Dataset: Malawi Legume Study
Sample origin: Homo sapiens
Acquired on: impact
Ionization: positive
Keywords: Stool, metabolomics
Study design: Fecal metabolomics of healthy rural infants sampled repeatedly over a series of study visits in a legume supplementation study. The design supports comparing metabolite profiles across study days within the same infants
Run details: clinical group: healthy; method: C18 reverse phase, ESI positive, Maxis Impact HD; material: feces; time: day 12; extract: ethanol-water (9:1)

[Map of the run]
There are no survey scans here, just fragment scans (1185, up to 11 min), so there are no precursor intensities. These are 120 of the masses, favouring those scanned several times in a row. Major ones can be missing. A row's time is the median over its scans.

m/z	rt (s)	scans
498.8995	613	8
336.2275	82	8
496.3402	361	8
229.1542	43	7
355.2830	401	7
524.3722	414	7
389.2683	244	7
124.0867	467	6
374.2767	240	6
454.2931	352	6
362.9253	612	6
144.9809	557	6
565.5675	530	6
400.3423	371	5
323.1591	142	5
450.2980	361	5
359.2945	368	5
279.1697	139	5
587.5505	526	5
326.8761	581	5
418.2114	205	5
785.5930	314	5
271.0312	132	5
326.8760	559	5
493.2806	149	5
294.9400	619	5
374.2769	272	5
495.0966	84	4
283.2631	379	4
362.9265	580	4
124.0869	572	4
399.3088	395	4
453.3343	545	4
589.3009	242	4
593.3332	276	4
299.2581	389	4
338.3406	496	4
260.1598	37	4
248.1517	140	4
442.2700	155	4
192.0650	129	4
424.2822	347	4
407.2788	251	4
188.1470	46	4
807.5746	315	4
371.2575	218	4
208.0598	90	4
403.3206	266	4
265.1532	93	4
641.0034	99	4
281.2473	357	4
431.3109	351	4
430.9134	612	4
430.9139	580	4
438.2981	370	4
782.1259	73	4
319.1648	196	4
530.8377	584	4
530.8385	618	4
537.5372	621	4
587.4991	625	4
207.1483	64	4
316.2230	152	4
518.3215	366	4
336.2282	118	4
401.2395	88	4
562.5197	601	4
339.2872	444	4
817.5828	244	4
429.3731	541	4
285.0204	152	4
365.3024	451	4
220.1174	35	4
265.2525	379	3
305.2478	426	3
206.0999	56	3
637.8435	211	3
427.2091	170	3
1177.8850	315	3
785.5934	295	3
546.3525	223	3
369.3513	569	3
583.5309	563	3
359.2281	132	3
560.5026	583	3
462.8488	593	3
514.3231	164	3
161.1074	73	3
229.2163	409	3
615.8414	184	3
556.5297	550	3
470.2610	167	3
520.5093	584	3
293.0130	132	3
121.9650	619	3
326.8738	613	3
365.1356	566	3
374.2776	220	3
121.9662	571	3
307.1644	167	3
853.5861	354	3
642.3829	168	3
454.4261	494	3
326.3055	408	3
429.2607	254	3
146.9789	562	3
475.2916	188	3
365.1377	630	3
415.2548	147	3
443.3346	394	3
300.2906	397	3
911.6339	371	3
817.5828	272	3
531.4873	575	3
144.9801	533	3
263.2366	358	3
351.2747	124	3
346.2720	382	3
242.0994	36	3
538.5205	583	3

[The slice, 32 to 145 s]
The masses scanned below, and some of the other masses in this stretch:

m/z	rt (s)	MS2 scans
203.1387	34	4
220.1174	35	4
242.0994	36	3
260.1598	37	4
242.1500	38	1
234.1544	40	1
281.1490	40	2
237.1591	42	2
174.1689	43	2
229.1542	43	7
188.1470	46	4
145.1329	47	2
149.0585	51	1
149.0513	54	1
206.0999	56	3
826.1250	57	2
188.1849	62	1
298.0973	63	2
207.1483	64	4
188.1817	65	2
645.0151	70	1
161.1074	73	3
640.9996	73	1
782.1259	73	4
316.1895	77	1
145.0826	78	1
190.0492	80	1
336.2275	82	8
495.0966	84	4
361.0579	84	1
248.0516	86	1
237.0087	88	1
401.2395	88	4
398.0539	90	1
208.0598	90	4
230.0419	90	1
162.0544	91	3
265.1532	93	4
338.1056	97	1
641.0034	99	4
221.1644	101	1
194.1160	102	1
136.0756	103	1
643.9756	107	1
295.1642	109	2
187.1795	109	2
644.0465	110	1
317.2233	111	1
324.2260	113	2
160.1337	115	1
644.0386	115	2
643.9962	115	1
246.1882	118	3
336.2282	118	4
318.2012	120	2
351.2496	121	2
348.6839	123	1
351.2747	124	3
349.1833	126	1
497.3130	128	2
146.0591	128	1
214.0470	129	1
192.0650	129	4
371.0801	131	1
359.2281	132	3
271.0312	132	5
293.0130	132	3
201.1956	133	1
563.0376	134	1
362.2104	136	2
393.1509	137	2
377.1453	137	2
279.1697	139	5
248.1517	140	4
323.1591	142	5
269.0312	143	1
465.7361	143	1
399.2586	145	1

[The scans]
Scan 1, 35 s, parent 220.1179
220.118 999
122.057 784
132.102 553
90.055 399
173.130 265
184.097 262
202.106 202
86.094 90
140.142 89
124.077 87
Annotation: [M+H]+ of C9H17NO5, probably pantothenic acid, CC(C)(CO)C(O)C(=O)NCCC(=O)O. Class: Organooxygen compounds. A better scan would help confirm this.
Structure candidates for C9H17NO5 [M+H]+, most likely first:
pantothenic acid, CC(C)(CO)C(O)C(=O)NCCC(=O)O: 84%
something else: 16%
Annotated peaks:
90.055 C3H8NO2+ loss of C6H10O3
132.102 C6H14NO2+ loss of C3H4O3
184.097 C9H14NO3+ loss of 2 H2O
220.118 C9H18NO5+ precursor

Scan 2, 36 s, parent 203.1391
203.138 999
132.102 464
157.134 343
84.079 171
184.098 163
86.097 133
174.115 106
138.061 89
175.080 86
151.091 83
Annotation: C9H19N2O3+; most likely C9H18N2O3 as [M+H]+. No structure assigned.

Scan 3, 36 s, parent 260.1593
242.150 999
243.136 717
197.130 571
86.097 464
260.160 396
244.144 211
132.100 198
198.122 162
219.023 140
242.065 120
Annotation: Composition C11H22N3O4+; not identified further. A better scan would help confirm this.

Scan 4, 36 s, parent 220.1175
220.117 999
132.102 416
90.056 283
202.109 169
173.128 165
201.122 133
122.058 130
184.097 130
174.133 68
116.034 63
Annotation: Composition C9H18NO5+; not identified further. A better scan would help confirm this.

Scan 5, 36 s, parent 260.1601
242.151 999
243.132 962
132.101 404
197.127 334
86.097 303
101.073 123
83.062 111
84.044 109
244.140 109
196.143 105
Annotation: Composition C11H22N3O4+; not identified further. A better scan would help confirm this.

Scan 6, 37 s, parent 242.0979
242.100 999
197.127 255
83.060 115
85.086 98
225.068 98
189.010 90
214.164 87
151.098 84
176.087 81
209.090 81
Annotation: Comes out with scan 1, and together they fit one molecule, C9H17NO5, as [M+H]+ there and [M+Na]+ here. From this scan alone: Unassigned.

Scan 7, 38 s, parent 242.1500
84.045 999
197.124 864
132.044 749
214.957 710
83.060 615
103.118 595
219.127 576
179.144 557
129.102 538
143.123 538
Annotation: Best ion formula, uncertain: C11H20N3O3+. This ion alone may not settle the call.

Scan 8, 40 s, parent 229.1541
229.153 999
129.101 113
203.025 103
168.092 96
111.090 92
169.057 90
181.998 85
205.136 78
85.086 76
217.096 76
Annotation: Best ion formula, uncertain: C11H21N2O3+. A better scan would help confirm this.

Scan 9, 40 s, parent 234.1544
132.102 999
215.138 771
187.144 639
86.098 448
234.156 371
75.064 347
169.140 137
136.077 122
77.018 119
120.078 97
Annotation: No confident match or formula.

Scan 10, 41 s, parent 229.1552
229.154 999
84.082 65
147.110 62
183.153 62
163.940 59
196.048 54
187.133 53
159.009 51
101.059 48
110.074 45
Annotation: Best ion formula, uncertain: C11H21N2O3+. A better scan would help confirm this.

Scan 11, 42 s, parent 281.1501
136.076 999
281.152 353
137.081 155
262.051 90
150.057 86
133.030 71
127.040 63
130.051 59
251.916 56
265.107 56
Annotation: [M+H]+ of C14H20N2O4; a weak lead is Tyrosyl-Valine, CC(C)C(NC(=O)C(N)Cc1ccc(O)cc1)C(=O)O or something close to it. Class: Carboxylic acids and derivatives.
Structure candidates for C14H20N2O4 [M+H]+, most likely first:
Tyrosyl-Valine, CC(C)C(NC(=O)C(N)Cc1ccc(O)cc1)C(=O)O: 20%
something else: 80%
Annotated peaks:
127.040 C6H7O3+ loss of C8H14N2O
136.076 C8H10NO+ loss of C6H11NO3
281.152 C14H21N2O4+ precursor

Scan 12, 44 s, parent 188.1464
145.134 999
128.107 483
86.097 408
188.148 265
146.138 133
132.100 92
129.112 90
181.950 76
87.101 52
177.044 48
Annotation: No annotation.

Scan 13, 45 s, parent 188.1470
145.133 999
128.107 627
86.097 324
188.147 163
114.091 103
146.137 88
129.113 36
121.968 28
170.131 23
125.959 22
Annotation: No annotation.

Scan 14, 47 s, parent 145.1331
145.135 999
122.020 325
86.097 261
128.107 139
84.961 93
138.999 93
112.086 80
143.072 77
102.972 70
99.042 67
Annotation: Composition C7H17N2O+; not identified further. A better scan would help confirm this.

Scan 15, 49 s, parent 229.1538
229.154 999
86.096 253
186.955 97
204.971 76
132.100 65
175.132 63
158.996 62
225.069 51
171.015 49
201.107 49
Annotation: Composition C11H21N2O3+; not identified further. A better scan would help confirm this.

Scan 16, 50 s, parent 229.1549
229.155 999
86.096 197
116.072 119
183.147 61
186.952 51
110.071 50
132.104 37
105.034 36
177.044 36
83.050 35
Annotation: C11H21N2O3+; most likely C11H20N2O3 as [M+H]+. No structure assigned.

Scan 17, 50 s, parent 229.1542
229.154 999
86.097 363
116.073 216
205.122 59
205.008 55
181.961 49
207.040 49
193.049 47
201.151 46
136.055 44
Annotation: C11H21N2O3+; most likely C11H20N2O3 as [M+H]+. No structure assigned.

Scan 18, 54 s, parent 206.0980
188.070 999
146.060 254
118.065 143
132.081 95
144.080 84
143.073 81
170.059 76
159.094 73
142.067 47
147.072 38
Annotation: Fragments with one fitting formula: 144.080 C10H10N+, 118.065 C8H8N+.

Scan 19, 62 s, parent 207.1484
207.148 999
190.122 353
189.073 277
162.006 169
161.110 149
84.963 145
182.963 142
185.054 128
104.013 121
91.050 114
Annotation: Composition C12H19N2O+; not identified further. A better scan would help confirm this.

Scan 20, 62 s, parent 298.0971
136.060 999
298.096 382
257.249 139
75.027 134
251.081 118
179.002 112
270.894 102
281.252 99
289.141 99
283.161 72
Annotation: Best ion formula, uncertain: C11H16N5O3S+.

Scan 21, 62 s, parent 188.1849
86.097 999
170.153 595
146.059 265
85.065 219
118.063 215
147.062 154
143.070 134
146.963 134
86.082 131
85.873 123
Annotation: Not annotated.

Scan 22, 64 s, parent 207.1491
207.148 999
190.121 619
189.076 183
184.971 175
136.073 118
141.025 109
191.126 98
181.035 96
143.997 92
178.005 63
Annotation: Composition C12H19N2O+; not identified further. A better scan would help confirm this.

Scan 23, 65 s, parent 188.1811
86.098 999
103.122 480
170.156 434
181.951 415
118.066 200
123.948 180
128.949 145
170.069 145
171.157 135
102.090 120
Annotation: Unknown.

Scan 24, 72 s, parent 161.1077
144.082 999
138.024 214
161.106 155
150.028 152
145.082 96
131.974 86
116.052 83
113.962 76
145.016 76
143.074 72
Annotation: [M+H]+ of C10H12N2; best candidate, uncertain: Tryptamine, NCCc1c[nH]c2ccccc12. A better scan would help confirm this.
Structure candidates for C10H12N2 [M+H]+, most likely first:
Tryptamine, NCCc1c[nH]c2ccccc12: 64%
something else: 36%
Annotated peaks:
144.082 C10H10N+ loss of NH3
161.106 C10H13N2+ precursor

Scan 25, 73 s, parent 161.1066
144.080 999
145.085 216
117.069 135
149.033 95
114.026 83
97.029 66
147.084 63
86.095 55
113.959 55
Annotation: [M+H]+ of C10H12N2; best candidate, uncertain: Tryptamine, NCCc1c[nH]c2ccccc12. A better scan would help confirm this.
Structure candidates for C10H12N2 [M+H]+, most likely first:
Tryptamine, NCCc1c[nH]c2ccccc12: 62%
something else: 38%
Annotated peaks:
117.069 C9H9+ loss of CH4N2
144.080 C10H10N+ loss of NH3

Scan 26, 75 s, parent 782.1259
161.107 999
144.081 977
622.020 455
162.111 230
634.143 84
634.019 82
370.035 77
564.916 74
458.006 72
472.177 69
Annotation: Fragments with one fitting formula: 161.107 C10H13N2+, 144.081 C10H10N+.

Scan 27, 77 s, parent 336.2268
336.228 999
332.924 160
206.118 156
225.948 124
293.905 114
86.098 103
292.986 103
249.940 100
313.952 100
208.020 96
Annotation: Best ion formula, uncertain: C18H30N3O3+. A better scan would help confirm this.

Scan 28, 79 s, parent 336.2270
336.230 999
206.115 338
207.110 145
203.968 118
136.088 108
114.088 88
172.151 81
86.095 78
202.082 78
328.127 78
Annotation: Best ion formula, uncertain: C18H30N3O3+. A better scan would help confirm this.

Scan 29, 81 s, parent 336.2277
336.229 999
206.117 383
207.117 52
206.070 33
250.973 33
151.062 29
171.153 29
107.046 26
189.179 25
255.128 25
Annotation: C18H30N3O3+; most likely C18H29N3O3 as [M+H]+. No structure assigned. Class: Phenols. A better scan would help confirm this.
Structure candidates for C18H29N3O3 [M+H]+, most likely first:
CC(=O)NCCCCNCCCNC(=O)CCc1ccc(O)cc1 (in silico): 20%
something else: 80%
Annotated peaks:
206.117 C12H16NO2+ loss of C6H14N2O
207.117 C16H15+
336.229 C18H30N3O3+ precursor

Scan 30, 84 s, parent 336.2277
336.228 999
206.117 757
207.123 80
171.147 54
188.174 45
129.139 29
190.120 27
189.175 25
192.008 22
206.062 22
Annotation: C18H30N3O3+; most likely C18H29N3O3 as [M+H]+. No structure assigned. A better scan would help confirm this.
Annotated peaks:
206.117 C12H16NO2+ loss of C6H14N2O
336.228 C18H30N3O3+ precursor

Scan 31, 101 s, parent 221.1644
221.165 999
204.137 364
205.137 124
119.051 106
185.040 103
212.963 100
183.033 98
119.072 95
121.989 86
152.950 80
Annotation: Best ion formula, uncertain: C13H21N2O+.

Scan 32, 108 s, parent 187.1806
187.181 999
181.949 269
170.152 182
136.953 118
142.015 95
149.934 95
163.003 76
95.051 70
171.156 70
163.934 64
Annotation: Composition C10H23N2O+; not identified further. A better scan would help confirm this.

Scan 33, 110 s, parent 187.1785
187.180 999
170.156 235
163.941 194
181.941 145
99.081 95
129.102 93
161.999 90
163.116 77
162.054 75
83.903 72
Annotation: No confident match or formula.

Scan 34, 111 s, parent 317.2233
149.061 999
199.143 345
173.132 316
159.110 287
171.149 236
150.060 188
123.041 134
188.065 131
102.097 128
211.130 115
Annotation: Fragments with one fitting formula: 173.132 C13H17+.

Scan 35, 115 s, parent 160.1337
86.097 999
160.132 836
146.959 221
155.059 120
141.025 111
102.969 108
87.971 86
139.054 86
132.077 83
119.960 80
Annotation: Composition C8H18NO2+; not identified further. A better scan would help confirm this.
Annotated peaks:
86.097 C5H12N+ loss of C3H6O2
160.132 C8H18NO2+ precursor

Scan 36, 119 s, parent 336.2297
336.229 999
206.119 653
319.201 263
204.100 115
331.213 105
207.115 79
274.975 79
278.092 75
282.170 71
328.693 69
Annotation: Best ion formula, uncertain: C18H30N3O3+. A better scan would help confirm this.

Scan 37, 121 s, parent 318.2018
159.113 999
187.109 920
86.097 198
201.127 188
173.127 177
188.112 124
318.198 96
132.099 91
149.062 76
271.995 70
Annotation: C14H28N3O5+; most likely C14H27N3O5 as [M+H]+. No structure assigned. A better scan would help confirm this.
Structure candidates for C14H27N3O5 [M+H]+, most likely first:
Ser-Val-Leu, CC(C)CC(NC(=O)C(NC(=O)C(N)CO)C(C)C)C(=O)O: 14%
Ser-Val-Ile, CCC(C)C(NC(=O)C(NC(=O)C(N)CO)C(C)C)C(=O)O: 3%
something else: 83%
Annotated peaks:
86.097 C5H12N+
159.113 C7H15N2O2+ loss of C7H13NO3
201.127 C12H15N3+•
318.198 C14H28N3O5+ precursor

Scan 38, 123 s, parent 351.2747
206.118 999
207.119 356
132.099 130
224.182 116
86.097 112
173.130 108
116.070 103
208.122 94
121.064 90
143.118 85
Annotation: Fragments with one fitting formula: 143.118 C7H15N2O+, 116.070 C5H10NO2+.

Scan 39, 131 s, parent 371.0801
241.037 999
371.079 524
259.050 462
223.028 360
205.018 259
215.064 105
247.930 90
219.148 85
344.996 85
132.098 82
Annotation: Best ion formula, uncertain: C19H16ClN2O4+. A better scan would help confirm this.
Annotated peaks:
241.037 C10H10ClN2O3+ loss of C9H6O
371.079 C19H16ClN2O4+ precursor

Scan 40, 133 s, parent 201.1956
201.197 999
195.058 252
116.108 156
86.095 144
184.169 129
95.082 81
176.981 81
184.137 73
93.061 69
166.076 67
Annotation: Composition C11H25N2O+; not identified further. A better scan would help confirm this.

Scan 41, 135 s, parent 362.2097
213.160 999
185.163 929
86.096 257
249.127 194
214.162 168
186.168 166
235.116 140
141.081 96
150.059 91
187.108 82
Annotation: Best ion formula, uncertain: C16H32N3O4S+.
Structure candidates for C16H31N3O4S [M+H]+, most likely first:
Leu-Val-Met, CSCCC(NC(=O)C(NC(=O)C(N)CC(C)C)C(C)C)C(=O)O: 19%
Ile-Val-Met, CCC(C)C(N)C(=O)NC(C(=O)NC(CCSC)C(=O)O)C(C)C: 10%
Val-Ile-Met, CCC(C)C(NC(=O)C(N)C(C)C)C(=O)NC(CCSC)C(=O)O: 4%
something else: 67%
Annotated peaks:
86.096 C5H12N+
150.059 C5H12NO2S+
187.108 C8H15N2O3+ loss of C8H17NOS
213.160 C11H21N2O2+ loss of C5H11NO2S
235.116 C14H19OS+
249.127 C10H21N2O3S+ loss of C6H11NO

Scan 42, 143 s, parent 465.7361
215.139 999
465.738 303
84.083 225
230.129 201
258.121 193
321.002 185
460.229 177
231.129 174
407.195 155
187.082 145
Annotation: No annotation.

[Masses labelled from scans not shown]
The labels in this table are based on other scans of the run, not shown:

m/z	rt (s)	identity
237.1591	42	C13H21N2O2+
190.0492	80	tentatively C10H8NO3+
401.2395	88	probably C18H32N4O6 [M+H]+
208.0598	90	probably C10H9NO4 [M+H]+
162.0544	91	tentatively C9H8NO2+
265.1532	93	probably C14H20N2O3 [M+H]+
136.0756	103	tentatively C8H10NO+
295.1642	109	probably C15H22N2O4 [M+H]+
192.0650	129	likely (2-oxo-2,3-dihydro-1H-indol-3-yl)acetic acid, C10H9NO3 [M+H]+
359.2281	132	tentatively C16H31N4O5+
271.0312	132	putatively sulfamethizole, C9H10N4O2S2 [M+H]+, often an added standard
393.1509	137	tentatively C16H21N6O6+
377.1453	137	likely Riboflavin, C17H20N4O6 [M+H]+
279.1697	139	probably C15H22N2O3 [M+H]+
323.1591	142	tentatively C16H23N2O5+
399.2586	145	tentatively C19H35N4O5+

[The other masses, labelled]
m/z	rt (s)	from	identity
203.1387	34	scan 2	probably C9H18N2O3 [M+H]+
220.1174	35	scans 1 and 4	likely pantothenic acid, C9H17NO5 [M+H]+
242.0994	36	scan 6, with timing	probably [M+Na]+ of the molecule that gives 220.1174 (likely pantothenic acid)
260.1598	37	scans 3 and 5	probably C11H22N3O4+
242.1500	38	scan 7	tentatively C11H20N3O3+
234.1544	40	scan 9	no label
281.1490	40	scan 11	tentatively Tyrosyl-Valine or an isomer, C14H20N2O4 [M+H]+
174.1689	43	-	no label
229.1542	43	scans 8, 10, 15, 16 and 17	probably C11H20N2O3 [M+H]+
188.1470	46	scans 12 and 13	no label
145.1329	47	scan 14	probably C7H17N2O+
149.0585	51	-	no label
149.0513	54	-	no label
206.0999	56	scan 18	no label
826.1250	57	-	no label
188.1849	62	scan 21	no label
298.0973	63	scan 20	tentatively C11H16N5O3S+
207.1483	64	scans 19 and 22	probably C12H19N2O+
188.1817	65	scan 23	no label
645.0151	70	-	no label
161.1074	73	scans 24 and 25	tentatively Tryptamine, C10H12N2 [M+H]+
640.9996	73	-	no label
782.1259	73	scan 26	no label
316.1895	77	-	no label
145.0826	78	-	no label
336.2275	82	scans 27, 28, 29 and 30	probably C18H29N3O3 [M+H]+
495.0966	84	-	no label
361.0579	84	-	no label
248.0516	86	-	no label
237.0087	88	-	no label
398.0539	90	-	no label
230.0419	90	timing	probably [M+Na]+ of the molecule that gives 208.0598 (C10H9NO4)
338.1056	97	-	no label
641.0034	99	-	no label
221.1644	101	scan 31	tentatively C13H21N2O+
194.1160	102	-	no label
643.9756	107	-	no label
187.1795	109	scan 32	probably C10H23N2O+
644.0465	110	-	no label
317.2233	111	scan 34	no label
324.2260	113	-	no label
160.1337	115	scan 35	probably C8H18NO2+
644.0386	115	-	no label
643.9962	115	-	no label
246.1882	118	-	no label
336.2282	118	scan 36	tentatively C18H30N3O3+
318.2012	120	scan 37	probably C14H27N3O5 [M+H]+
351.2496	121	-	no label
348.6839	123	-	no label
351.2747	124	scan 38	no label
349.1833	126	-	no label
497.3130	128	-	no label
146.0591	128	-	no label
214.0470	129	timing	probably [M+Na]+ of the molecule that gives 192.0650 (likely (2-oxo-2,3-dihydro-1H-indol-3-yl)acetic acid)
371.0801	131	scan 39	tentatively C19H16ClN2O4+
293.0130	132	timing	probably [M+Na]+ of the molecule that gives 271.0312 (putatively sulfamethizole), often an added standard
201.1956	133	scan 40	probably C11H25N2O+
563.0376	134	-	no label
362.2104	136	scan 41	tentatively C16H32N3O4S+
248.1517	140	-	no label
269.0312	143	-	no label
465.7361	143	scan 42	no label

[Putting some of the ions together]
- At 35 s, 2 masses probably come from one molecule, likely pantothenic acid (C9H17NO5): 220.1174 [M+H]+ and 242.0994 [M+Na]+.
- At 90 s, 2 masses probably come from one molecule, C10H9NO4: 208.0598 [M+H]+ and 230.0419 [M+Na]+.
- At 129 s, 2 masses probably come from one molecule, likely (2-oxo-2,3-dihydro-1H-indol-3-yl)acetic acid (C10H9NO3): 192.0650 [M+H]+ and 214.0470 [M+Na]+.
- At 132 s, 2 masses probably come from one molecule, putatively sulfamethizole (C9H10N4O2S2), often an added standard: 271.0312 [M+H]+ and 293.0130 [M+Na]+.